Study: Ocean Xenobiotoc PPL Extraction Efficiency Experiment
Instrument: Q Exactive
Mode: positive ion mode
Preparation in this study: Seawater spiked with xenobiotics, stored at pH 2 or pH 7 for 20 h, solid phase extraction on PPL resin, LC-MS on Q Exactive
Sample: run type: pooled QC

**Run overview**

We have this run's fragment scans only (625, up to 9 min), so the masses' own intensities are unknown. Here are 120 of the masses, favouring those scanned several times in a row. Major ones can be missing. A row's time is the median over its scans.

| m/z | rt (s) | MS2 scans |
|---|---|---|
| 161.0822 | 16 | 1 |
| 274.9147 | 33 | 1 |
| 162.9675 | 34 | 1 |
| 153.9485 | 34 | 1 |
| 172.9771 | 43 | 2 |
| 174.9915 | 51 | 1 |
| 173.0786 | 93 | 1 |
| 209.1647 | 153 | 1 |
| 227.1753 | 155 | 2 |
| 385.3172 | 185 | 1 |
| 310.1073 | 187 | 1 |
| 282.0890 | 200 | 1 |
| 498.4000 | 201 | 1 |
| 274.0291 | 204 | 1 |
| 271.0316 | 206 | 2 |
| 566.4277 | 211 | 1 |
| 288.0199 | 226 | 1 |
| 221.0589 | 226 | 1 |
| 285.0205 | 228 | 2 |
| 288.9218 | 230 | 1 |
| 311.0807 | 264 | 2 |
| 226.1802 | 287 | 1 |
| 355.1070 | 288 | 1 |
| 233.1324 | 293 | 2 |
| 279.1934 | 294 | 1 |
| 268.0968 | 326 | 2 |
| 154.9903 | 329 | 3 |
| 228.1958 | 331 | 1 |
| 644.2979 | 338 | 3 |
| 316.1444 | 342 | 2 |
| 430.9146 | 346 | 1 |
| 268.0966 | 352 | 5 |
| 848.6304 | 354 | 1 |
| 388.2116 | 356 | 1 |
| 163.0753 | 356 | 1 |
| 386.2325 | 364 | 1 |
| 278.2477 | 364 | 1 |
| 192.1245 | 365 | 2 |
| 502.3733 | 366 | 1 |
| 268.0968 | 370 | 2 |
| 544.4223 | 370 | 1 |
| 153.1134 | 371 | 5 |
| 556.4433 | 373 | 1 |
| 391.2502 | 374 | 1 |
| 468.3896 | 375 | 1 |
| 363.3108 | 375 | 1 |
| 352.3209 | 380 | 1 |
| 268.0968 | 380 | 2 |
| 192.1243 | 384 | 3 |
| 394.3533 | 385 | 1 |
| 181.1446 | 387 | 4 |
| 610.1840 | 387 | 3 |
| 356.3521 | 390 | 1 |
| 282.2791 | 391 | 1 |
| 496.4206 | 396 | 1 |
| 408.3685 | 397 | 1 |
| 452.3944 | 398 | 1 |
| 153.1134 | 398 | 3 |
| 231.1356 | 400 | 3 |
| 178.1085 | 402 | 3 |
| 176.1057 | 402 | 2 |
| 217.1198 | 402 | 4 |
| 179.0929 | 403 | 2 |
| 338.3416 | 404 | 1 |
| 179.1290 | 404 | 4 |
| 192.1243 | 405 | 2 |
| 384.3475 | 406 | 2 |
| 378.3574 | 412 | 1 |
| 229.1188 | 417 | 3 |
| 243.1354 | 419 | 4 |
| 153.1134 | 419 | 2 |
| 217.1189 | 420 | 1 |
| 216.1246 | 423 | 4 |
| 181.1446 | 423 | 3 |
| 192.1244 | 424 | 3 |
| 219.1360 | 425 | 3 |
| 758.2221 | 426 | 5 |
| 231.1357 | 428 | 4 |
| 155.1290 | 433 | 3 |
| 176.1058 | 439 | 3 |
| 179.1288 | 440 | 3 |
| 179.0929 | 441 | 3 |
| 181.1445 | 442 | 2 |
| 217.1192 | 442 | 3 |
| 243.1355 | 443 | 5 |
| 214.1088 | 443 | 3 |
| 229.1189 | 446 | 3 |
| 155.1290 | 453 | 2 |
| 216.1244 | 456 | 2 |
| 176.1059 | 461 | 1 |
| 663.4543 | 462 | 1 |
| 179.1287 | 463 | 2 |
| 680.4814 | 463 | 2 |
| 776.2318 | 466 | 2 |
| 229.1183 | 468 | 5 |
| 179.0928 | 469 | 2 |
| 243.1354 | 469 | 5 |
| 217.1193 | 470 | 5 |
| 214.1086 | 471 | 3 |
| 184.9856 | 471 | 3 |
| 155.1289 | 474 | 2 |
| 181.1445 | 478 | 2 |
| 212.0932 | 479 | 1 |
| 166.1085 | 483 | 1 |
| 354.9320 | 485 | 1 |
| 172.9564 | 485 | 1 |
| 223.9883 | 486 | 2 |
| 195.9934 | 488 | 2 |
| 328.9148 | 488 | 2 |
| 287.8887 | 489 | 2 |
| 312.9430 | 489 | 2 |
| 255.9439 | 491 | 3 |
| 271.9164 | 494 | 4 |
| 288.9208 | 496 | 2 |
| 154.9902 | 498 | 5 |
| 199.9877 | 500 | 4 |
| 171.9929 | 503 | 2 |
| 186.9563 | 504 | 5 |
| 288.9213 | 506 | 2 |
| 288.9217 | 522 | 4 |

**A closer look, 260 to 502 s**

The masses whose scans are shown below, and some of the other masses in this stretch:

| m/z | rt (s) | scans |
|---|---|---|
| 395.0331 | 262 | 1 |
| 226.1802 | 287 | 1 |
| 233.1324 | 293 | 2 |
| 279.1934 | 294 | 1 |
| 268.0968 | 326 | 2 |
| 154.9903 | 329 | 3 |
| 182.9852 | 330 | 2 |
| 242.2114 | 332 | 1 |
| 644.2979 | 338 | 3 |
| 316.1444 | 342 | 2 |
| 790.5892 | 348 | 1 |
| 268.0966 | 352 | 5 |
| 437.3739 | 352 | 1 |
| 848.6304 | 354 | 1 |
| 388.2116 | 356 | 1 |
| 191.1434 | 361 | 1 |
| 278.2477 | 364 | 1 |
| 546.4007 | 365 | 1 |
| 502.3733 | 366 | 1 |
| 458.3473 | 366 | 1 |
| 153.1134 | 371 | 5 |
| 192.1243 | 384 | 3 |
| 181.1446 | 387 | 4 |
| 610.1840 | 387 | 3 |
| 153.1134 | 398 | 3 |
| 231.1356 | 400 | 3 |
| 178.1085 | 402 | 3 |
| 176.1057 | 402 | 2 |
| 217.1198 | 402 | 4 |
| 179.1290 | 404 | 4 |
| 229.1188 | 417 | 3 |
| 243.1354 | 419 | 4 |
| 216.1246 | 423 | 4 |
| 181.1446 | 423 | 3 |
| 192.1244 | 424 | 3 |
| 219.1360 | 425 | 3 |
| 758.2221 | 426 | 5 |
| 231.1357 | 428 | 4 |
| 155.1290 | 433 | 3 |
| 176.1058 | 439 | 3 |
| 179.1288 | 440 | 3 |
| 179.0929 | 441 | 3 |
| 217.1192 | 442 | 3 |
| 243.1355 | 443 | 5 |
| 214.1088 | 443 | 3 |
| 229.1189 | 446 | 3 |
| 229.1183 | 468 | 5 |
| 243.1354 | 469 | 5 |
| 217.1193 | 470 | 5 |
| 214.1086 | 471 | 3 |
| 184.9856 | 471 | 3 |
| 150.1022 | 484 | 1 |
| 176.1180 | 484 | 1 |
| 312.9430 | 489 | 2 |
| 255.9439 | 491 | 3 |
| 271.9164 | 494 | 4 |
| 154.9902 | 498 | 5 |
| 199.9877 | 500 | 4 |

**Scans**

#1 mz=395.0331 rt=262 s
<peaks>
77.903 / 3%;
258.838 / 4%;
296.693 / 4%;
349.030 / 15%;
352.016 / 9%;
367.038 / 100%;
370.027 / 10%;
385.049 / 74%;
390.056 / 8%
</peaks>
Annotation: Losses from the precursor: CO to 367.038, CH2O2 to 349.030.

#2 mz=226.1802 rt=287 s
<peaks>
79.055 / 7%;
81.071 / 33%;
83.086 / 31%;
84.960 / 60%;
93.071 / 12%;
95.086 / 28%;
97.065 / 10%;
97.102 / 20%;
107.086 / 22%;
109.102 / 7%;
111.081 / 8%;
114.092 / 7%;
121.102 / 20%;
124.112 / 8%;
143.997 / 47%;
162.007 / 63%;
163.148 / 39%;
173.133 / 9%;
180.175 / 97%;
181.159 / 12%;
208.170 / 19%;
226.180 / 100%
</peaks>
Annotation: Tentative composition C13H24NO2+. Confidence 0.80.
Peak assignments:
226.180: C13H24NO2+ (precursor)
208.170: C13H22NO+ (H2O lost)
181.159: C12H21O+ (CH3NO lost)
180.175: C12H22N+ (CH2O2 lost)
173.133: C13H17+ (2 H2O + NH3 lost)
163.148: C12H19+ (CH5NO2 lost)
124.112: C8H14N+
121.102: C9H13+
114.092: C6H12NO+
111.081: C7H11O+
109.102: C8H13+
107.086: C8H11+
97.102: C7H13+
97.065: C6H9O+
95.086: C7H11+
93.071: C7H9+
83.086: C6H11+
81.071: C6H9+
79.055: C6H7+

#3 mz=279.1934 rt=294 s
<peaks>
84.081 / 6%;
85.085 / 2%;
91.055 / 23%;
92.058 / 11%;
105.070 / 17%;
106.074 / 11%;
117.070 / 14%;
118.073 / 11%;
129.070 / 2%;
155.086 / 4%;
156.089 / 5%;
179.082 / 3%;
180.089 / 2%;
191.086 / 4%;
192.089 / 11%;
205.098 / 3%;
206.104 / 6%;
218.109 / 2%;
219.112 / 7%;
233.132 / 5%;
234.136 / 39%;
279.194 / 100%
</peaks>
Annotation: Composition C20H24N+; not identified further. What was isolated is the M+1 isotope of that ion.

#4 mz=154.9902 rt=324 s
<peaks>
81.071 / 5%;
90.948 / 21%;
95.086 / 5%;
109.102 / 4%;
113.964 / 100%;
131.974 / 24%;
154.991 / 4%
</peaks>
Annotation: Likely iron adduct ion: FeC4H7N2O+. Confidence 0.92.

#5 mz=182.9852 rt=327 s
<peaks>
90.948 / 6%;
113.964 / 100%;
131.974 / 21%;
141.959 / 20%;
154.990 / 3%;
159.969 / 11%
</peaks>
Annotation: Likely inorganic or metal-containing ion. Confidence 0.80.

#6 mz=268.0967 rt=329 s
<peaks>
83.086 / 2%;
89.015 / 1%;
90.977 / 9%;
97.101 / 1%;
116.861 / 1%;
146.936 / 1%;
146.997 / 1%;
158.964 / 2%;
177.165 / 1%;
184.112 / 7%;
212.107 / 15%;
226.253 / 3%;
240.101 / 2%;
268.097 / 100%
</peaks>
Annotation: Tentative composition C16H14NO3+. Confidence 0.87.
Peak assignments:
268.097: C16H14NO3+ (precursor)
212.107: C14H14NO+ (C2O2 lost)
184.112: C13H14N+ (C3O3 lost)

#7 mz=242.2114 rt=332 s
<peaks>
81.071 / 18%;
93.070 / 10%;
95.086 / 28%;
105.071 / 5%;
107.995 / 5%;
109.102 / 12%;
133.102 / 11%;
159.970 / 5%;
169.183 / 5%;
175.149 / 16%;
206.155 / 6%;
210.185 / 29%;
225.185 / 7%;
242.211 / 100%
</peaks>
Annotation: Composition C14H28NO2+; not identified further. Confidence 1.00.
Peak assignments:
242.211: C14H28NO2+ (precursor)
175.149: C13H19+
133.102: C10H13+
109.102: C8H13+
105.071: C8H9+
95.086: C7H11+
93.070: C7H9+
81.071: C6H9+

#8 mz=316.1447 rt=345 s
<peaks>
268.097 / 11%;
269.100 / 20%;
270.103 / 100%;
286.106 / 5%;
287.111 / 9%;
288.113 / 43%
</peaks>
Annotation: Losses from the precursor: C2H4 to 288.113, C2H6O to 270.103. Tentative formulas, best first: C20H18N3O+, score 0.45.

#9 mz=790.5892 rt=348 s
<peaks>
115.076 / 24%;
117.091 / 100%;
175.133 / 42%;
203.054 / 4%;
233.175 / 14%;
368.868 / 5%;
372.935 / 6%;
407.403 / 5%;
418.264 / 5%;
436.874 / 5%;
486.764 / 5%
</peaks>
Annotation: Likely CC(O)COC(C)COC(C)COC(C)COC(C)COC(C)COC(C)COC(C)COC(C)COC(C)COC(C)COC(C)COC(C)CO (C39H80O14, [M+NH4]+). Confidence 0.74.
Candidates for C39H80O14 [M+NH4]+, with the chance of each:
CC(O)COC(C)COC(C)COC(C)COC(C)COC(C)COC(C)COC(C)COC(C)COC(C)COC(C)COC(C)COC(C)CO (74%)
something else (26%)
Peak assignments:
233.175: C12H25O4+
175.133: C9H19O3+
117.091: C6H13O2+
115.076: C6H11O2+

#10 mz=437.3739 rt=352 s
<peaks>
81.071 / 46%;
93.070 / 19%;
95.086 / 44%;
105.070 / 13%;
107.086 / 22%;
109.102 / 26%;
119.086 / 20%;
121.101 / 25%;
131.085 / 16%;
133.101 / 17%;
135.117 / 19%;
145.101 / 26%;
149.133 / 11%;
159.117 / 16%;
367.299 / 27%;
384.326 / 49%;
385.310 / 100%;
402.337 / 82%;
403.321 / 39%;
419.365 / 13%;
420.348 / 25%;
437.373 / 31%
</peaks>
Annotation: Losses from the precursor: NH3 to 420.348, H2O to 419.365. Tentative formulas, best first: C26H49N2O3+, score 0.95. If right, neutral C26H48N2O3, [M+H]+. If C26H49N2O3+: assigned product ions: 420.348 C26H46NO3+, 419.365 C26H47N2O2+, 402.337 C26H44NO2+, 384.326 C26H42NO+, 159.117 C12H15+, 149.133 C11H17+, 145.101 C11H13+, 135.117 C10H15+, 133.101 C10H13+, 131.085 C10H11+, 121.101 C9H13+, 119.086 C9H11+, 109.102 C8H13+, 107.086 C8H11+, 105.070 C8H9+, 95.086 C7H11+, 93.070 C7H9+, 81.071 C6H9+. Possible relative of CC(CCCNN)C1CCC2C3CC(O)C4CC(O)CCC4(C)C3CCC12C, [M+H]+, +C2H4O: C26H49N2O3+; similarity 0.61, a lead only.

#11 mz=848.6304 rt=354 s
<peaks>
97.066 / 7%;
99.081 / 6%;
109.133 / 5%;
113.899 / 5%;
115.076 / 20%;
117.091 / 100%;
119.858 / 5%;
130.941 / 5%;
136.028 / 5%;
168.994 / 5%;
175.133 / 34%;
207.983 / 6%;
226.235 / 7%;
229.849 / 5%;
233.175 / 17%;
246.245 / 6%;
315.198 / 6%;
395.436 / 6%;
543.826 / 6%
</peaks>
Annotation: Likely CC(O)COC(C)COC(C)COC(C)COC(C)COC(C)COC(C)COC(C)COC(C)COC(C)COC(C)COC(C)COC(C)COC(C)CO (C42H86O15, [M+NH4]+). Confidence 0.75. Class: Organooxygen compounds.
Candidates for C42H86O15 [M+NH4]+, with the chance of each:
CC(O)COC(C)COC(C)COC(C)COC(C)COC(C)COC(C)COC(C)COC(C)COC(C)COC(C)COC(C)COC(C)COC(C)CO (75%)
something else (25%)
Peak assignments:
233.175: C12H25O4+
175.133: C9H19O3+
117.091: C6H13O2+
115.076: C6H11O2+
99.081: C6H11O+
97.066: C6H9O+

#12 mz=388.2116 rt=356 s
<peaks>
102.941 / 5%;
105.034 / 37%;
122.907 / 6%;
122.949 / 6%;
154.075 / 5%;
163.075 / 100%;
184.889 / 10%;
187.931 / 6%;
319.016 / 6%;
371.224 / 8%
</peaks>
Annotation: Ion C22H30NO5+, likely [M+NH4]+ of C22H26O5; structure open. Confidence 0.85.
Peak assignments:
163.075: C10H11O2+
105.034: C7H5O+

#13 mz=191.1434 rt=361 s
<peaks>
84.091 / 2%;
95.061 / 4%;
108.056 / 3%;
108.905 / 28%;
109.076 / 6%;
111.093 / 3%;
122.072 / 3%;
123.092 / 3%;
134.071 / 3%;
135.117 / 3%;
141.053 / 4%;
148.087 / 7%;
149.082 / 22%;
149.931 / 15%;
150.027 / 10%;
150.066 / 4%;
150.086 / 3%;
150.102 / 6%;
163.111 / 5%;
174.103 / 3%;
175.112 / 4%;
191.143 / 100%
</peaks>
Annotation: Small ions: 150.102 C8H12N3+, 148.087 C8H10N3+, 135.117 C10H15+, 134.071 C7H8N3+, 123.092 C7H11N2+, 122.072 C6H8N3+.

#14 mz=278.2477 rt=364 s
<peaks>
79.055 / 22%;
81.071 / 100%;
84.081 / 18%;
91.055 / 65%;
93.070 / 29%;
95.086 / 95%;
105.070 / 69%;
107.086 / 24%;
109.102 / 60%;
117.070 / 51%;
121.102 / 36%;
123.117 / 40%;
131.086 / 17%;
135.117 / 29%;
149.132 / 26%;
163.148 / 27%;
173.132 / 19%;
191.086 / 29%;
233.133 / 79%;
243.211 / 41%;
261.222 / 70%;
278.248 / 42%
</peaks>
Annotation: Tentatively the lipid FA 18:3 amide (C18H31NO, [M+H]+). Confidence 0.54.
Peak assignments:
278.248: C18H32NO+ (precursor)
261.222: C18H29O+ (NH3 lost)
243.211: C18H27+ (H2O + NH3 lost)
163.148: C12H19+
149.132: C11H17+
135.117: C10H15+
131.086: C10H11+
123.117: C9H15+
121.102: C9H13+
117.070: C9H9+
109.102: C8H13+
107.086: C8H11+
105.070: C8H9+
95.086: C7H11+
93.070: C7H9+
91.055: C7H7+
84.081: C5H10N+
81.071: C6H9+
79.055: C6H7+

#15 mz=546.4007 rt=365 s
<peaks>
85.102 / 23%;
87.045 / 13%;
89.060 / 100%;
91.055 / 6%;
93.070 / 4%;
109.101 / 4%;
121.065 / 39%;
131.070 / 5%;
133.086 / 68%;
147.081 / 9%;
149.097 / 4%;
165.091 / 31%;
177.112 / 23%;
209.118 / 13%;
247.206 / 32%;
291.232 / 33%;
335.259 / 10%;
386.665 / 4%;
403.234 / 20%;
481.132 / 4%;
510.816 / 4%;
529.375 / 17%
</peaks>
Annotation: [M+NH4]+ of C29H52O8; a weak lead is CCCCCCCCCc1ccc(OCCOCCOCCOCCOCCOCCOCCO)cc1 or something close to it. Confidence 0.52. Class: Benzene and substituted derivatives.
Candidates for C29H52O8 [M+NH4]+, with the chance of each:
CCCCCCCCCc1ccc(OCCOCCOCCOCCOCCOCCOCCO)cc1 (22%)
CCCCCCC(C)(C)c1ccc(OCCOCCOCCOCCOCCOCCOCCO)cc1 (18%)
something else (60%)
Peak assignments:
529.375: C29H53O8+ (NH3 lost)
403.234: C20H35O8+
247.206: C17H27O+
209.118: C12H17O3+
165.091: C10H13O2+
149.097: C10H13O+
147.081: C10H11O+
131.070: C6H11O3+
121.065: C8H9O+
93.070: C7H9+
91.055: C7H7+
87.045: C4H7O2+
85.102: C6H13+

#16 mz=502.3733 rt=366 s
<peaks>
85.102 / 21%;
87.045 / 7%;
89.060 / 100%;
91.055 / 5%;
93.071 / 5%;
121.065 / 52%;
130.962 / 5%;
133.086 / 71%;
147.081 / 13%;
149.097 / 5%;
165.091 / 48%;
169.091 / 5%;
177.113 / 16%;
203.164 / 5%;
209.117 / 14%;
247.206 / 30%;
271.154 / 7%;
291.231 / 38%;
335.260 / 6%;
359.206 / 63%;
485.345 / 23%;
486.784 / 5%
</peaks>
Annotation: Ion C27H52NO7+, likely [M+NH4]+ of C27H48O7; structure open. Confidence 1.00. Class: Benzene and substituted derivatives.
Candidates for C27H48O7 [M+NH4]+, with the chance of each:
CCCCCCC(C)(C)c1ccc(OCCOCCOCCOCCOCCOCCO)cc1 (21%)
CCCCCCCCCc1ccc(OCCOCCOCCOCCOCCOCCO)cc1 (14%)
something else (65%)
Peak assignments:
359.206: C18H31O7+
271.154: C14H23O5+
247.206: C17H27O+
209.117: C12H17O3+
203.164: C11H23O3+
165.091: C10H13O2+
149.097: C10H13O+
147.081: C10H11O+
121.065: C8H9O+
93.071: C7H9+
91.055: C7H7+
87.045: C4H7O2+
85.102: C6H13+

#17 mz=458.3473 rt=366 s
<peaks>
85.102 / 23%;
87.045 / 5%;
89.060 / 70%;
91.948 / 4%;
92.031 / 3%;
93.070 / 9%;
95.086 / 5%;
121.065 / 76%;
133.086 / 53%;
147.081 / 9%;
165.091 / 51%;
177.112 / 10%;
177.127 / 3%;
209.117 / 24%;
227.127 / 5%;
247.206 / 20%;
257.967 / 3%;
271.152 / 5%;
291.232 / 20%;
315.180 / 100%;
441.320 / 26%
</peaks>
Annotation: Ion C25H48NO6+, likely [M+NH4]+ of C25H44O6; structure open. Confidence 1.00. Class: Benzene and substituted derivatives.
Candidates for C25H44O6 [M+NH4]+, with the chance of each:
CCCCCCC(C)(C)c1ccc(OCCOCCOCCOCCOCCO)cc1 (28%)
CCCCCCCCCc1ccc(OCCOCCOCCOCCOCCO)cc1 (14%)
something else (58%)
Peak assignments:
315.180: C16H27O6+
247.206: C17H27O+
209.117: C12H17O3+
165.091: C10H13O2+
147.081: C10H11O+
121.065: C8H9O+
95.086: C7H11+
93.070: C7H9+
87.045: C4H7O2+
85.102: C6H13+

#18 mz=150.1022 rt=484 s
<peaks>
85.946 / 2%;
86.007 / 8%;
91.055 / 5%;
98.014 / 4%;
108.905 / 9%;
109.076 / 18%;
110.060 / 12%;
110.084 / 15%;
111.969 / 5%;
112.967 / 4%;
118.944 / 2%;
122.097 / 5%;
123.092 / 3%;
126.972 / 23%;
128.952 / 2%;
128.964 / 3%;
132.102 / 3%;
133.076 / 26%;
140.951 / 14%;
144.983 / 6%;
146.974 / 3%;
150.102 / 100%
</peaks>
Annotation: Composition C8H12N3+; not identified further.

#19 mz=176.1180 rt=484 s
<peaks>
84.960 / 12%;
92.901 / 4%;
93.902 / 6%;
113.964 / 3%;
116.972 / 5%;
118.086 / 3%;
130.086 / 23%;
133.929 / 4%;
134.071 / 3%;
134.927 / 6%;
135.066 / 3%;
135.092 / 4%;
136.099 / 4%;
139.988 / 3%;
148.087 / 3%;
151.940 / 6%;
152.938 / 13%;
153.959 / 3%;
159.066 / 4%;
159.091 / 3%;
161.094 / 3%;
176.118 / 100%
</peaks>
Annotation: Tentative composition C10H14N3+. This spectrum alone may not be enough to confirm it.

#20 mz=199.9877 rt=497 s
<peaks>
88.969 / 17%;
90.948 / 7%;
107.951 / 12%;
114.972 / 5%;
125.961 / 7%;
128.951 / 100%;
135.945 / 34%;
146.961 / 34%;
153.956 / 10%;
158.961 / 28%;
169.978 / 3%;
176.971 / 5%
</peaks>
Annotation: Likely inorganic or metal-containing ion. Confidence 0.80.

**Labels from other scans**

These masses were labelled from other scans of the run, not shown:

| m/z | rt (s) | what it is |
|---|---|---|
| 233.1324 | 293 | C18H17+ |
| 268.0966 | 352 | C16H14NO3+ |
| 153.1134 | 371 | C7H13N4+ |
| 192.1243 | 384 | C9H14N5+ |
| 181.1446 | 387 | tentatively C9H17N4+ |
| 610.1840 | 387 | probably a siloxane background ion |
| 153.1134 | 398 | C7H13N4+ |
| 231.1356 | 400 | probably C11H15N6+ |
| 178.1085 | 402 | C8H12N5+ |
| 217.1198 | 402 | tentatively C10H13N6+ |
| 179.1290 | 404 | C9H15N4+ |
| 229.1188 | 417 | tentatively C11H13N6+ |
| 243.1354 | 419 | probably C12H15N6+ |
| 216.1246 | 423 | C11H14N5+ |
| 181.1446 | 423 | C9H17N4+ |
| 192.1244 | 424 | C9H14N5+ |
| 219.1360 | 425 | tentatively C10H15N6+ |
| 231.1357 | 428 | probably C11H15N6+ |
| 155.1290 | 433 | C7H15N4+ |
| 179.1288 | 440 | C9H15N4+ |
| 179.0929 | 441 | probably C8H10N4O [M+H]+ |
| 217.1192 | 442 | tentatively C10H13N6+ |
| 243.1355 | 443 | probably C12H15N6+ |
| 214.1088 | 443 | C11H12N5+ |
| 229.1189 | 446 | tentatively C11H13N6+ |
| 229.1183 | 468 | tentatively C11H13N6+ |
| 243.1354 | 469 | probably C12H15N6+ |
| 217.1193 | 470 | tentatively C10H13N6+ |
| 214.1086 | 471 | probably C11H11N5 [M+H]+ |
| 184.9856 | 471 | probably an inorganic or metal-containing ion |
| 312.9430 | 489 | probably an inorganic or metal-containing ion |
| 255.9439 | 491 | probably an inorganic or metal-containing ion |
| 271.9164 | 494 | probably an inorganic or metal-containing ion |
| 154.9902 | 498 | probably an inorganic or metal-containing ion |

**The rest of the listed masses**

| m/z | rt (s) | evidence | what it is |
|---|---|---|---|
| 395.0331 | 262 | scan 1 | no label |
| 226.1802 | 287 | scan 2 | tentatively C13H24NO2+ |
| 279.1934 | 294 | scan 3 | perhaps an isotope peak of C20H24N+ |
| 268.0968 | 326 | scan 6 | tentatively C16H14NO3+ |
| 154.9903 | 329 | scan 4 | probably an iron adduct ion |
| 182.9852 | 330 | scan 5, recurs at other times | probably an inorganic or metal-containing ion (perhaps background, or a peak's tail) |
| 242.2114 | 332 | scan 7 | C14H28NO2+ |
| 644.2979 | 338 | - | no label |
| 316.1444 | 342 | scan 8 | no label |
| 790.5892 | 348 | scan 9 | likely CC(O)COC(C)COC(C)COC(C)COC(C)COC(C)COC(C)COC(C)COC(C)COC(C)COC(C)COC(C)COC(C)CO, C39H80O14 [M+NH4]+, usually a lab contaminant |
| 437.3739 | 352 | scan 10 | no label |
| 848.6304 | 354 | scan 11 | likely CC(O)COC(C)COC(C)COC(C)COC(C)COC(C)COC(C)COC(C)COC(C)COC(C)COC(C)COC(C)COC(C)COC(C)CO, C42H86O15 [M+NH4]+, usually a lab contaminant |
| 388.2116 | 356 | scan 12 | probably C22H26O5 [M+NH4]+ |
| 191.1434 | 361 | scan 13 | no label |
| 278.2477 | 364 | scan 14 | tentatively FA 18:3 amide, C18H31NO [M+H]+ |
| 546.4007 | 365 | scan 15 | tentatively CCCCCCCCCc1ccc(OCCOCCOCCOCCOCCOCCOCCO)cc1 or an isomer, C29H52O8 [M+NH4]+, usually a lab contaminant |
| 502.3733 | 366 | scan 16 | probably C27H48O7 [M+NH4]+ |
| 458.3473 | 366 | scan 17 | probably C25H44O6 [M+NH4]+ |
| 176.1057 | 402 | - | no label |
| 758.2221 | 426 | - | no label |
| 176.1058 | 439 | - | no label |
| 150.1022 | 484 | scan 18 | probably C8H12N3+ |
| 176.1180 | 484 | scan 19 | tentatively C10H14N3+ |
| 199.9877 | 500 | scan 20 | probably an inorganic or metal-containing ion |